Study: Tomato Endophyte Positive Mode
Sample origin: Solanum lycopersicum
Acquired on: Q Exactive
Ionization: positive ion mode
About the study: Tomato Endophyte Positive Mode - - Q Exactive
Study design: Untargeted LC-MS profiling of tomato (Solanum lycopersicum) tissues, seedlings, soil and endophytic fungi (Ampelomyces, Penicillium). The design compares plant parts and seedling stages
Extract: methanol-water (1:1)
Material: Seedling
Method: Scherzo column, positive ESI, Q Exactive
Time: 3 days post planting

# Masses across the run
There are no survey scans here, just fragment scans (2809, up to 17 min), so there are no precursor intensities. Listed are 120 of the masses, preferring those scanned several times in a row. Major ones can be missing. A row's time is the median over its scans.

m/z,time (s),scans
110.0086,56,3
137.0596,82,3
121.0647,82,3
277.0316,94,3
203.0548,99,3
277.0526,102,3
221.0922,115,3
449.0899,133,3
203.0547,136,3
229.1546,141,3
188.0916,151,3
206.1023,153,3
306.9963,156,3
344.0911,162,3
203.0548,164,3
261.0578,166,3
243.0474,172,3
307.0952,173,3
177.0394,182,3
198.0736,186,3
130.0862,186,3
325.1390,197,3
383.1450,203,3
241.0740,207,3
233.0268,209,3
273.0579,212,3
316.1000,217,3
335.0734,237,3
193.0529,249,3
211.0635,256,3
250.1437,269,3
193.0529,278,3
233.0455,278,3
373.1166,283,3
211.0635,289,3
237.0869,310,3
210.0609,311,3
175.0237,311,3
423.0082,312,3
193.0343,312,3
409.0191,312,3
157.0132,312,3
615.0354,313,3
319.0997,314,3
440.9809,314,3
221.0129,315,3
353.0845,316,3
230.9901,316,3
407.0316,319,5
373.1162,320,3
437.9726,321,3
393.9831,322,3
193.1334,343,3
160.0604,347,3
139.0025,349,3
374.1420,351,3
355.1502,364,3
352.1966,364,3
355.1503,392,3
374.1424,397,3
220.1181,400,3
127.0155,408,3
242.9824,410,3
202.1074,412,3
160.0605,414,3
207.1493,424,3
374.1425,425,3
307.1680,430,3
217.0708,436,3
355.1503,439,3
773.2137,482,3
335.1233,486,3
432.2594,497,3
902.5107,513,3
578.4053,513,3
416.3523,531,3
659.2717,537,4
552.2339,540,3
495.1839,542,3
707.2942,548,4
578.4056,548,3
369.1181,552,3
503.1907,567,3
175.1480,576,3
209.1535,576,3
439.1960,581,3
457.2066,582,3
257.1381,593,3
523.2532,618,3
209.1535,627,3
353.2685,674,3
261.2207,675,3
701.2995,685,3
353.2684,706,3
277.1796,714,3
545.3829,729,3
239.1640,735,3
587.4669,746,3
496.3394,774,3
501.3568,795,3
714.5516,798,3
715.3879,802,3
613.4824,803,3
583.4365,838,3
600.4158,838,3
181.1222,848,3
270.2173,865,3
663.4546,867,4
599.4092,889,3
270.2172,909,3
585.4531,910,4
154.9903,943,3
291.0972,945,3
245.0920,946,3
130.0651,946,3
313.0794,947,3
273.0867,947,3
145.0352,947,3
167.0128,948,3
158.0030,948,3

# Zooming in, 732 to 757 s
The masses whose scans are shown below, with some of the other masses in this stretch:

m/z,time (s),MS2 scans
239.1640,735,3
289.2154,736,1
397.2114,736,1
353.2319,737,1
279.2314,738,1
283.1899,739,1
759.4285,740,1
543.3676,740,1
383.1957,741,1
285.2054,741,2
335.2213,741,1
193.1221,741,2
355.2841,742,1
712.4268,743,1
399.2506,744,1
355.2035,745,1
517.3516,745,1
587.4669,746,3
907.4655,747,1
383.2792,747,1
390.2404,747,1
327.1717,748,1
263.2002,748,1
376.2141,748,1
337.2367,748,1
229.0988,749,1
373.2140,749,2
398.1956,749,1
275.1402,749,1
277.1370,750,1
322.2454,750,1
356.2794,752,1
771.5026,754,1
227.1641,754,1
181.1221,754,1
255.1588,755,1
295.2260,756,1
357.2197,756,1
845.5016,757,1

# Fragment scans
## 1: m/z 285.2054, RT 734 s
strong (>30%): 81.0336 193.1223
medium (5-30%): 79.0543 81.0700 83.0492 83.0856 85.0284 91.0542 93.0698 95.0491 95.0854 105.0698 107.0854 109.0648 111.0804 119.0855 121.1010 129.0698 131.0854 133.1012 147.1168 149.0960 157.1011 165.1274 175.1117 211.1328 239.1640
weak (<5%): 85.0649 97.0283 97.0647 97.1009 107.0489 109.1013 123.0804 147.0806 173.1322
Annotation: Ion C16H29O4+, likely [M+H]+ of C16H28O4; structure open.
Peaks: 239.1640 C14H23O3+ (C2H6O lost); 211.1328 C12H19O3+ (C4H10O lost); 165.1274 C11H17O+; 149.0960 C10H13O+; 147.1168 C11H15+; 133.1012 C10H13+; 131.0854 C10H11+; 129.0698 C10H9+; 121.1010 C9H13+; 119.0855 C9H11+; 111.0804 C7H11O+; 109.0648 C7H9O+; 107.0854 C8H11+; 105.0698 C8H9+; 97.0283 C5H5O2+; 95.0854 C7H11+; 95.0491 C6H7O+; 93.0698 C7H9+; 91.0542 C7H7+; 85.0284 C4H5O2+; 83.0856 C6H11+; 83.0492 C5H7O+; 81.0700 C6H9+; 81.0336 C5H5O+; 79.0543 C6H7+
Possible structures for C16H28O4 [M+H]+ (probability): CCOC(=O)C=CCCCCCCCCC(=O)OCC (in silico) 15%; diethyl 6-methylideneundecanedioate, C=C(CCCCC(=O)OCC)CCCCC(=O)OCC 8%; something else 77%

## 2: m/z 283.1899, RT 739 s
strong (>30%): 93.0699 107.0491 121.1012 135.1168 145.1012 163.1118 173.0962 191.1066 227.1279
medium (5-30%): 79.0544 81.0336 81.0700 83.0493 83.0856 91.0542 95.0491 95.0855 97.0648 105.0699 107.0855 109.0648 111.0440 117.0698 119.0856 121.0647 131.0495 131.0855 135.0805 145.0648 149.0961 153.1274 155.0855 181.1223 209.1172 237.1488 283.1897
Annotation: Ion C16H27O4+, likely [M+H]+ of C16H26O4; structure open.
Peaks: 283.1897 precursor; 237.1488 C14H21O3+ (C2H6O lost); 227.1279 C12H19O4+ (C4H8 lost); 209.1172 C12H17O3+ (C4H10O lost); 181.1223 C11H17O2+; 163.1118 C11H15O+; 155.0855 C12H11+; 153.1274 C10H17O+; 149.0961 C10H13O+; 145.1012 C11H13+; 145.0648 C10H9O+; 135.1168 C10H15+; 135.0805 C9H11O+; 131.0855 C10H11+; 131.0495 C9H7O+; 121.1012 C9H13+; 121.0647 C8H9O+; 119.0856 C9H11+; 117.0698 C9H9+; 111.0440 C6H7O2+; 109.0648 C7H9O+; 107.0855 C8H11+; 107.0491 C7H7O+; 105.0699 C8H9+; 97.0648 C6H9O+; 95.0855 C7H11+; 95.0491 C6H7O+; 93.0699 C7H9+; 91.0542 C7H7+; 83.0856 C6H11+; 83.0493 C5H7O+; 81.0700 C6H9+; 81.0336 C5H5O+; 79.0544 C6H7+

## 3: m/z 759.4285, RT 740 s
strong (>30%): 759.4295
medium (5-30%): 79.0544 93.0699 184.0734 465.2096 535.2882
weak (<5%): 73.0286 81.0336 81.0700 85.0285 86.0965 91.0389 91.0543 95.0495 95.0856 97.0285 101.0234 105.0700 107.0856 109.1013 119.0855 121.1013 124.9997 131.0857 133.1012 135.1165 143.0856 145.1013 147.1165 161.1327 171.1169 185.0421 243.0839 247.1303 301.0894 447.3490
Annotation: Low-mass fragments fit 171.1169 C13H15+, 161.1327 C12H17+, 147.1165 C11H15+, 145.1013 C11H13+, 143.0856 C11H11+, 135.1165 C10H15+, 133.1012 C10H13+, 131.0857 C10H11+, 121.1013 C9H13+, 119.0855 C9H11+, 109.1013 C8H13+, 107.0856 C8H11+, 105.0700 C8H9+, 101.0234 C4H5O3+, 97.0285 C5H5O2+, 95.0856 C7H11+, 95.0495 C6H7O+, 93.0699 C7H9+, 91.0543 C7H7+, 91.0389 C3H7O3+, 86.0965 C5H12N+, 85.0285 C4H5O2+, 81.0700 C6H9+, 81.0336 C5H5O+, 79.0544 C6H7+, 73.0286 C3H5O2+. Commonly read as 91.0543 (benzyl or tropylium), though other structures fit.

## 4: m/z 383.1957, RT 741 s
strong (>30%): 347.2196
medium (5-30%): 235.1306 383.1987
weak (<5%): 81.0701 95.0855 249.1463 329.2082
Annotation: Ion C19H33ClNaO4+, likely [M+Na]+ of C19H33ClO4; structure open.
Peaks: 383.1987 precursor; 347.2196 C19H32NaO4+ (HCl lost); 235.1306 C12H20NaO3+

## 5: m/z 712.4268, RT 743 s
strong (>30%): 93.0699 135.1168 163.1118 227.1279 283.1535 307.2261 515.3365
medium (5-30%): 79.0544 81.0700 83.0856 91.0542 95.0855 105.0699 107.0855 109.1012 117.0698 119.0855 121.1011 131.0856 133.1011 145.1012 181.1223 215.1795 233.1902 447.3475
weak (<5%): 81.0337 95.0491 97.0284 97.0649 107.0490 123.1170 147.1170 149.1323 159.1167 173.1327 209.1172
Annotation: Ion C37H62NO12+, likely [M+NH4]+ of C37H58O12; structure open.
Peaks: 515.3365 C31H47O6+; 447.3475 C28H47O4+; 307.2261 C19H31O3+; 283.1535 C15H23O5+; 233.1902 C16H25O+; 227.1279 C12H19O4+; 215.1795 C16H23+; 181.1223 C11H17O2+; 163.1118 C11H15O+; 159.1167 C12H15+; 149.1323 C11H17+; 145.1012 C11H13+; 135.1168 C10H15+; 133.1011 C10H13+; 131.0856 C10H11+; 121.1011 C9H13+; 119.0855 C9H11+; 117.0698 C9H9+; 109.1012 C8H13+; 107.0855 C8H11+; 107.0490 C7H7O+; 105.0699 C8H9+; 97.0649 C6H9O+; 95.0855 C7H11+; 95.0491 C6H7O+; 93.0699 C7H9+; 91.0542 C7H7+; 83.0856 C6H11+; 81.0700 C6H9+; 79.0544 C6H7+

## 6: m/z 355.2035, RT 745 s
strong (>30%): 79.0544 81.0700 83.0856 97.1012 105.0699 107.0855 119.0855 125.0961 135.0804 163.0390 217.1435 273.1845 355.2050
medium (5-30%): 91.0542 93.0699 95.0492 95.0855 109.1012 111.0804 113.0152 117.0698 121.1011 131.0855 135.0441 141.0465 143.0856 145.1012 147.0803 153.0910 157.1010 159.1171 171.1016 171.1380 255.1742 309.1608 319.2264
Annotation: Losses from the precursor: HCl to 319.2264. Low-mass fragments fit 171.1380 C10H19O2+, 171.1016 C9H15O3+, 159.1171 C12H15+, 157.1010 C12H13+, 145.1012 C11H13+, 143.0856 C11H11+, 135.0804 C9H11O+, 131.0855 C10H11+, 125.0961 C8H13O+, 121.1011 C9H13+, 119.0855 C9H11+, 117.0698 C9H9+, 111.0804 C7H11O+, 109.1012 C8H13+, 107.0855 C8H11+, 105.0699 C8H9+, 97.1012 C7H13+, 95.0855 C7H11+, 95.0492 C6H7O+, 93.0699 C7H9+, 91.0542 C7H7+, 83.0856 C6H11+, 81.0700 C6H9+, 79.0544 C6H7+. Ranked ion formulas (unconfirmed): C19H32O4P+ 0.11.

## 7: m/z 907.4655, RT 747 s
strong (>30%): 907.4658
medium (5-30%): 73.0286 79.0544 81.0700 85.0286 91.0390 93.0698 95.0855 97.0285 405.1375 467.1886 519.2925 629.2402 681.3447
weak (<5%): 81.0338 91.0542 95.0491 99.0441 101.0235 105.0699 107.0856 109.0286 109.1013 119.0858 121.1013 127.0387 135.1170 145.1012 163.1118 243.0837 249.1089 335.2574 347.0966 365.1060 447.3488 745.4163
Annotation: Ion C45H72NaO17+, likely [M+Na]+ of C45H72O17; structure open.
Peaks: 907.4658 precursor; 681.3447 C33H54NaO13+; 629.2402 C27H42NaO15+; 519.2925 C27H44NaO8+; 467.1886 C21H32NaO10+; 447.3488 C28H47O4+; 365.1060 C12H22NaO11+; 347.0966 C14H19O10+; 335.2574 C21H35O3+; 249.1089 C12H18NaO4+; 243.0837 C9H16NaO6+; 163.1118 C11H15O+; 145.1012 C11H13+; 135.1170 C10H15+; 127.0387 C6H7O3+; 121.1013 C9H13+; 119.0858 C9H11+; 109.1013 C8H13+; 109.0286 C6H5O2+; 107.0856 C8H11+; 105.0699 C8H9+; 101.0235 C4H5O3+; 99.0441 C5H7O2+; 97.0285 C5H5O2+; 95.0855 C7H11+; 95.0491 C6H7O+; 93.0698 C7H9+; 91.0542 C7H7+; 91.0390 C3H7O3+; 85.0286 C4H5O2+; 81.0700 C6H9+; 81.0338 C5H5O+; 79.0544 C6H7+; 73.0286 C3H5O2+

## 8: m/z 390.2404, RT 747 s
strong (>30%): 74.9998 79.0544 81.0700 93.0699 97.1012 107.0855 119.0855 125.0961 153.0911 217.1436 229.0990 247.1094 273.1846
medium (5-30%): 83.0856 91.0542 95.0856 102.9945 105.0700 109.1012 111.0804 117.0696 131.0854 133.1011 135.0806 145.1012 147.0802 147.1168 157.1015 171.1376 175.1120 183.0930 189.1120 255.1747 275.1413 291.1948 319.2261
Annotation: Low-mass fragments fit 157.1015 C12H13+, 147.1168 C11H15+, 145.1012 C11H13+, 135.0806 C9H11O+, 133.1011 C10H13+, 131.0854 C10H11+, 125.0961 C8H13O+, 119.0855 C9H11+, 117.0696 C9H9+, 111.0804 C7H11O+, 109.1012 C8H13+, 107.0855 C8H11+, 105.0700 C8H9+, 97.1012 C7H13+, 95.0856 C7H11+, 93.0699 C7H9+, 91.0542 C7H7+, 83.0856 C6H11+, 81.0700 C6H9+, 79.0544 C6H7+. Commonly read as 91.0542 (benzyl or tropylium), though other structures fit. Ranked ion formulas (unconfirmed): C19H37NO5P+ 0.17.

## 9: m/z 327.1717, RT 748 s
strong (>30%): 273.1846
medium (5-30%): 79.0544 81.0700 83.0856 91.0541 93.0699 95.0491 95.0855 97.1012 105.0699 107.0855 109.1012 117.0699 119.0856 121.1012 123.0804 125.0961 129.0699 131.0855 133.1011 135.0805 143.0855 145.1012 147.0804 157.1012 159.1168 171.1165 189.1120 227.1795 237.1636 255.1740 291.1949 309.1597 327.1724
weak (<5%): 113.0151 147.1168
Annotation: Best ion formula, uncertain: C18H28ClO3+.
Peaks: 327.1724 precursor; 291.1949 C18H27O3+ (HCl lost); 273.1846 C18H25O2+; 255.1740 C18H23O+; 237.1636 C18H21+; 227.1795 C17H23+; 171.1165 C13H15+; 159.1168 C12H15+; 157.1012 C12H13+; 147.1168 C11H15+; 147.0804 C10H11O+; 145.1012 C11H13+; 143.0855 C11H11+; 135.0805 C9H11O+; 133.1011 C10H13+; 131.0855 C10H11+; 129.0699 C10H9+; 125.0961 C8H13O+; 123.0804 C8H11O+; 121.1012 C9H13+; 119.0856 C9H11+; 117.0699 C9H9+; 109.1012 C8H13+; 107.0855 C8H11+; 105.0699 C8H9+; 97.1012 C7H13+; 95.0855 C7H11+; 95.0491 C6H7O+; 93.0699 C7H9+; 91.0541 C7H7+; 83.0856 C6H11+; 81.0700 C6H9+; 79.0544 C6H7+

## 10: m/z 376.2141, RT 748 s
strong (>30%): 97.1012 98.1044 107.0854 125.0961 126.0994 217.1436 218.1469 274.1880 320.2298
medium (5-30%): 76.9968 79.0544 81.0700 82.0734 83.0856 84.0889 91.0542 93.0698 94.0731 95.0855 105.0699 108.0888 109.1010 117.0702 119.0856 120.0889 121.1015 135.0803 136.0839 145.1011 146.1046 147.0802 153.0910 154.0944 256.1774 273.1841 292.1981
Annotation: Low-mass fragments fit 145.1011 C11H13+, 135.0803 C9H11O+, 125.0961 C8H13O+, 121.1015 C9H13+, 119.0856 C9H11+, 117.0702 C9H9+, 109.1010 C8H13+, 107.0854 C8H11+, 105.0699 C8H9+, 97.1012 C7H13+, 95.0855 C7H11+, 93.0698 C7H9+, 91.0542 C7H7+, 83.0856 C6H11+, 81.0700 C6H9+, 79.0544 C6H7+.

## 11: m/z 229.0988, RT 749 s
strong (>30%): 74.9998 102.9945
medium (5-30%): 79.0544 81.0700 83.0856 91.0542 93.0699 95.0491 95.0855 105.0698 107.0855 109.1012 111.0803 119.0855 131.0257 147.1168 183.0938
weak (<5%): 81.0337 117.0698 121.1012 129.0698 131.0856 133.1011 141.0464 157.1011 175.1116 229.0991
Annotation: Ion C12H18ClO2+, likely [M+H]+ of C12H17ClO2; structure open.
Peaks: 229.0991 precursor; 183.0938 C11H16Cl+ (CH2O2 lost); 157.1011 C12H13+; 147.1168 C11H15+ (CH3ClO2 lost); 133.1011 C10H13+ (C2H5ClO2 lost); 131.0856 C10H11+; 131.0257 C6H8ClO+ (C6H10O lost); 129.0698 C10H9+; 119.0855 C9H11+; 111.0803 C7H11O+; 109.1012 C8H13+; 107.0855 C8H11+; 105.0698 C8H9+; 102.9945 C4H4ClO+; 95.0855 C7H11+; 95.0491 C6H7O+; 93.0699 C7H9+; 91.0542 C7H7+; 83.0856 C6H11+; 81.0700 C6H9+; 79.0544 C6H7+; 74.9998 C3H4Cl+

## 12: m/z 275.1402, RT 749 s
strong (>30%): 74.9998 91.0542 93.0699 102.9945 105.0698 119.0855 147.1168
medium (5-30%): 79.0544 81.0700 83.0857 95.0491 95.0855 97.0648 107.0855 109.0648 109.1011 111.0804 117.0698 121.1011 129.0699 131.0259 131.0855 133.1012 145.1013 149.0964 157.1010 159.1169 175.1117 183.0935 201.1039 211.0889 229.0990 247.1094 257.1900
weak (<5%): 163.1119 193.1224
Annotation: Losses from the precursor: C2H4 to 247.1094, C2H6O to 229.0990. Low-mass fragments fit 159.1169 C12H15+, 157.1010 C12H13+, 149.0964 C10H13O+, 147.1168 C11H15+, 145.1013 C11H13+, 133.1012 C10H13+, 131.0855 C10H11+, 129.0699 C10H9+, 121.1011 C9H13+, 119.0855 C9H11+, 117.0698 C9H9+, 111.0804 C7H11O+, 109.1011 C8H13+, 109.0648 C7H9O+, 107.0855 C8H11+, 105.0698 C8H9+, 97.0648 C6H9O+, 95.0855 C7H11+, 95.0491 C6H7O+, 93.0699 C7H9+, 91.0542 C7H7+, 83.0857 C6H11+, 81.0700 C6H9+, 79.0544 C6H7+. Commonly read as 91.0542 (benzyl or tropylium), though other structures fit. Ranked ion formulas (unconfirmed): C13H24O4P+ 0.22.

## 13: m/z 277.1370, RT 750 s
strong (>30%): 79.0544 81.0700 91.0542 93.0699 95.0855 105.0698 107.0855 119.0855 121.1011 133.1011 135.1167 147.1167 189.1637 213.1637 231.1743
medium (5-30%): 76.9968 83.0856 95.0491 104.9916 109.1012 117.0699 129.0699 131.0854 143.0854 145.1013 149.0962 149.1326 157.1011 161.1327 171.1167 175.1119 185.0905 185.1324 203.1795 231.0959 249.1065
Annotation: Ranked ion formulas (unconfirmed): C15H21N2OS+ 0.63. If right, neutral C15H20N2OS, [M+H]+. If C15H21N2OS+: peaks explained: 249.1065 C13H17N2OS+, 231.0959 C13H15N2S+, 189.1637 C14H21+, 185.1324 C14H17+, 175.1119 C12H15O+, 171.1167 C13H15+, 161.1327 C12H17+, 157.1011 C12H13+, 149.1326 C11H17+, 149.0962 C10H13O+, 147.1167 C11H15+, 145.1013 C11H13+, 143.0854 C11H11+, 135.1167 C10H15+, 133.1011 C10H13+, 131.0854 C10H11+, 129.0699 C10H9+, 121.1011 C9H13+, 119.0855 C9H11+, 117.0699 C9H9+, 109.1012 C8H13+, 107.0855 C8H11+, 105.0698 C8H9+, 95.0855 C7H11+, 95.0491 C6H7O+, 93.0699 C7H9+, 91.0542 C7H7+, 83.0856 C6H11+, 81.0700 C6H9+, 79.0544 C6H7+.

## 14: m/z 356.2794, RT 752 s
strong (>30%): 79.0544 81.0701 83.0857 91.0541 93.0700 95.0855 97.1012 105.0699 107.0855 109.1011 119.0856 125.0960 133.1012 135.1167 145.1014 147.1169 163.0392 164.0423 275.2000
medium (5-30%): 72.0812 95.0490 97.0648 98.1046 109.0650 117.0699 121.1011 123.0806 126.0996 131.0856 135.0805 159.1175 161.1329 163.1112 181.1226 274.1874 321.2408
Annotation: The ion is C20H38NO4+.
Peaks: 275.2000 C18H27O2+; 181.1226 C11H17O2+; 163.1112 C11H15O+; 161.1329 C12H17+; 159.1175 C12H15+; 147.1169 C11H15+; 145.1014 C11H13+; 135.1167 C10H15+; 135.0805 C9H11O+; 133.1012 C10H13+; 131.0856 C10H11+; 125.0960 C8H13O+; 123.0806 C8H11O+; 121.1011 C9H13+; 119.0856 C9H11+; 117.0699 C9H9+; 109.1011 C8H13+; 109.0650 C7H9O+; 107.0855 C8H11+; 105.0699 C8H9+; 97.1012 C7H13+; 97.0648 C6H9O+; 95.0855 C7H11+; 95.0490 C6H7O+; 93.0700 C7H9+; 91.0541 C7H7+; 83.0857 C6H11+; 81.0701 C6H9+; 79.0544 C6H7+

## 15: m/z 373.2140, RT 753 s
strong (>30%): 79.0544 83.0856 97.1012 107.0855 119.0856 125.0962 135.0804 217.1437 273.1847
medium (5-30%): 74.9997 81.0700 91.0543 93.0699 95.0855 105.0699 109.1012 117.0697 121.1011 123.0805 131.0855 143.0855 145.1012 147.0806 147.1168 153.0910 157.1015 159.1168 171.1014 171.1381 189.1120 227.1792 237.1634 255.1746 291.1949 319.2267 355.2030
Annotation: Low-mass fragments fit 171.1381 C10H19O2+, 171.1014 C9H15O3+, 159.1168 C12H15+, 157.1015 C12H13+, 147.1168 C11H15+, 145.1012 C11H13+, 143.0855 C11H11+, 135.0804 C9H11O+, 131.0855 C10H11+, 125.0962 C8H13O+, 123.0805 C8H11O+, 121.1011 C9H13+, 119.0856 C9H11+, 117.0697 C9H9+, 109.1012 C8H13+, 107.0855 C8H11+, 105.0699 C8H9+, 97.1012 C7H13+, 95.0855 C7H11+, 93.0699 C7H9+, 91.0543 C7H7+, 83.0856 C6H11+, 81.0700 C6H9+, 79.0544 C6H7+. Ranked ion formulas (unconfirmed): C19H34O5P+ 0.40; C18H33N2O4S+ 0.11.

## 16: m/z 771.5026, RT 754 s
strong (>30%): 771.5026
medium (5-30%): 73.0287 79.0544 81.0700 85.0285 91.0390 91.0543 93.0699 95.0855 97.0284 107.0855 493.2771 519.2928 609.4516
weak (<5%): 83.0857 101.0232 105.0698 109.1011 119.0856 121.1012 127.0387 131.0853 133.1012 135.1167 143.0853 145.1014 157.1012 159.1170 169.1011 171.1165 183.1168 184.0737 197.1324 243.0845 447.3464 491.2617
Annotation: Losses from the precursor: C6H10O5 to 609.4516. Low-mass fragments fit 171.1165 C13H15+, 169.1011 C13H13+, 159.1170 C12H15+, 157.1012 C12H13+, 145.1014 C11H13+, 143.0853 C11H11+, 135.1167 C10H15+, 133.1012 C10H13+, 131.0853 C10H11+, 127.0387 C6H7O3+, 121.1012 C9H13+, 119.0856 C9H11+, 109.1011 C8H13+, 107.0855 C8H11+, 105.0698 C8H9+, 101.0232 C4H5O3+, 97.0284 C5H5O2+, 95.0855 C7H11+, 93.0699 C7H9+, 91.0543 C7H7+, 91.0390 C3H7O3+, 85.0285 C4H5O2+, 83.0857 C6H11+, 81.0700 C6H9+, 79.0544 C6H7+, 73.0287 C3H5O2+. Commonly read as 91.0543 (benzyl or tropylium), though other structures fit.

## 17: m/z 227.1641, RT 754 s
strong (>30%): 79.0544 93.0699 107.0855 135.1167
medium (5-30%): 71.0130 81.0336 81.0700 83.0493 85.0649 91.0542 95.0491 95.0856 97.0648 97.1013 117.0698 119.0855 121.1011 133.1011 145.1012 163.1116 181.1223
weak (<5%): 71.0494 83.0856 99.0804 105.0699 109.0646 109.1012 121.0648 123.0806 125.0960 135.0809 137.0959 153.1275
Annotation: The ion is C13H23O3+.
Peaks: 181.1223 C11H17O2+ (C2H6O lost); 163.1116 C11H15O+; 145.1012 C11H13+; 135.1167 C10H15+ (C3H8O3 lost); 133.1011 C10H13+; 121.1011 C9H13+; 119.0855 C9H11+; 117.0698 C9H9+; 109.1012 C8H13+; 107.0855 C8H11+; 97.1013 C7H13+; 97.0648 C6H9O+; 95.0856 C7H11+; 95.0491 C6H7O+; 93.0699 C7H9+; 91.0542 C7H7+; 85.0649 C5H9O+; 83.0493 C5H7O+; 81.0700 C6H9+; 81.0336 C5H5O+; 79.0544 C6H7+; 71.0130 C3H3O2+

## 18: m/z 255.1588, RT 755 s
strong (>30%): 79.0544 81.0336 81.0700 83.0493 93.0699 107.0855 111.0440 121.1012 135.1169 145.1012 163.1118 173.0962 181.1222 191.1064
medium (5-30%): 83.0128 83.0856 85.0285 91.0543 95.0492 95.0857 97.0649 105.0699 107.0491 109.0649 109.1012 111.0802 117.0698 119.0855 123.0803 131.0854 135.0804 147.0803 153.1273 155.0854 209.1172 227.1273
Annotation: Ion C14H23O4+, likely [M+H]+ of C14H22O4; structure open.
Peaks: 227.1273 C12H19O4+ (C2H4 lost); 209.1172 C12H17O3+ (C2H6O lost); 191.1064 C12H15O2+; 181.1222 C11H17O2+ (C3H6O2 lost); 173.0962 C12H13O+; 163.1118 C11H15O+ (C3H8O3 lost); 155.0854 C12H11+; 153.1273 C10H17O+; 145.1012 C11H13+; 135.1169 C10H15+; 135.0804 C9H11O+; 131.0854 C10H11+; 123.0803 C8H11O+; 121.1012 C9H13+; 119.0855 C9H11+; 117.0698 C9H9+; 111.0802 C7H11O+; 111.0440 C6H7O2+; 109.1012 C8H13+; 109.0649 C7H9O+; 107.0855 C8H11+; 107.0491 C7H7O+; 105.0699 C8H9+; 97.0649 C6H9O+; 95.0857 C7H11+; 95.0492 C6H7O+; 93.0699 C7H9+; 91.0543 C7H7+; 85.0285 C4H5O2+; 83.0856 C6H11+; 83.0493 C5H7O+; 83.0128 C4H3O2+; 81.0700 C6H9+; 81.0336 C5H5O+; 79.0544 C6H7+
Possible structures for C14H22O4 [M+H]+ (probability): ethyl 7-(3-hydroxy-5-oxocyclopenten-1-yl)heptanoate, CCOC(=O)CCCCCCC1=CC(O)CC1=O 8%; 7-(3-ethoxy-5-oxocyclopenten-1-yl)heptanoic acid, CCOC1C=C(CCCCCCC(=O)O)C(=O)C1 4%; something else 88%

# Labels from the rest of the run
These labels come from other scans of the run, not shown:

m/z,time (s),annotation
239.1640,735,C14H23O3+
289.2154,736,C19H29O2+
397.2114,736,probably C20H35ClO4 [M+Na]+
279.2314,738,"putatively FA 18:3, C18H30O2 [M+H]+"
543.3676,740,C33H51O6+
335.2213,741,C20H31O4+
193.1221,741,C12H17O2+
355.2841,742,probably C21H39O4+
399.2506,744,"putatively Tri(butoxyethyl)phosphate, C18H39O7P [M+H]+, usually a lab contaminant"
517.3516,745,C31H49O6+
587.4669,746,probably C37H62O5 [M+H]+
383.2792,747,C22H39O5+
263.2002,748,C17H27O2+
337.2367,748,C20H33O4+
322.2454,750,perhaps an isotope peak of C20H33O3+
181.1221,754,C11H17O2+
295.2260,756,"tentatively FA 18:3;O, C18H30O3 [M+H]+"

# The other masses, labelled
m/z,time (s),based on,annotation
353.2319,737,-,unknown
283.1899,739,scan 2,probably C16H26O4 [M+H]+
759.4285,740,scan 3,unknown
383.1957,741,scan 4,probably C19H33ClO4 [M+Na]+
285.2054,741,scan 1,probably C16H28O4 [M+H]+
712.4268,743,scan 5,probably C37H58O12 [M+NH4]+
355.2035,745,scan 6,unknown
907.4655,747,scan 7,probably C45H72O17 [M+Na]+
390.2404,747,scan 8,unknown
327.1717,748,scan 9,tentatively C18H28ClO3+
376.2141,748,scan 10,unknown
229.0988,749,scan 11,probably C12H17ClO2 [M+H]+
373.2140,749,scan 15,unknown
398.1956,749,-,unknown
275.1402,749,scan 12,unknown
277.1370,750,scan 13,unknown
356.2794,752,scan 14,C20H38NO4+
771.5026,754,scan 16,unknown
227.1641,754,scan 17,C13H23O3+
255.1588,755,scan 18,probably C14H22O4 [M+H]+
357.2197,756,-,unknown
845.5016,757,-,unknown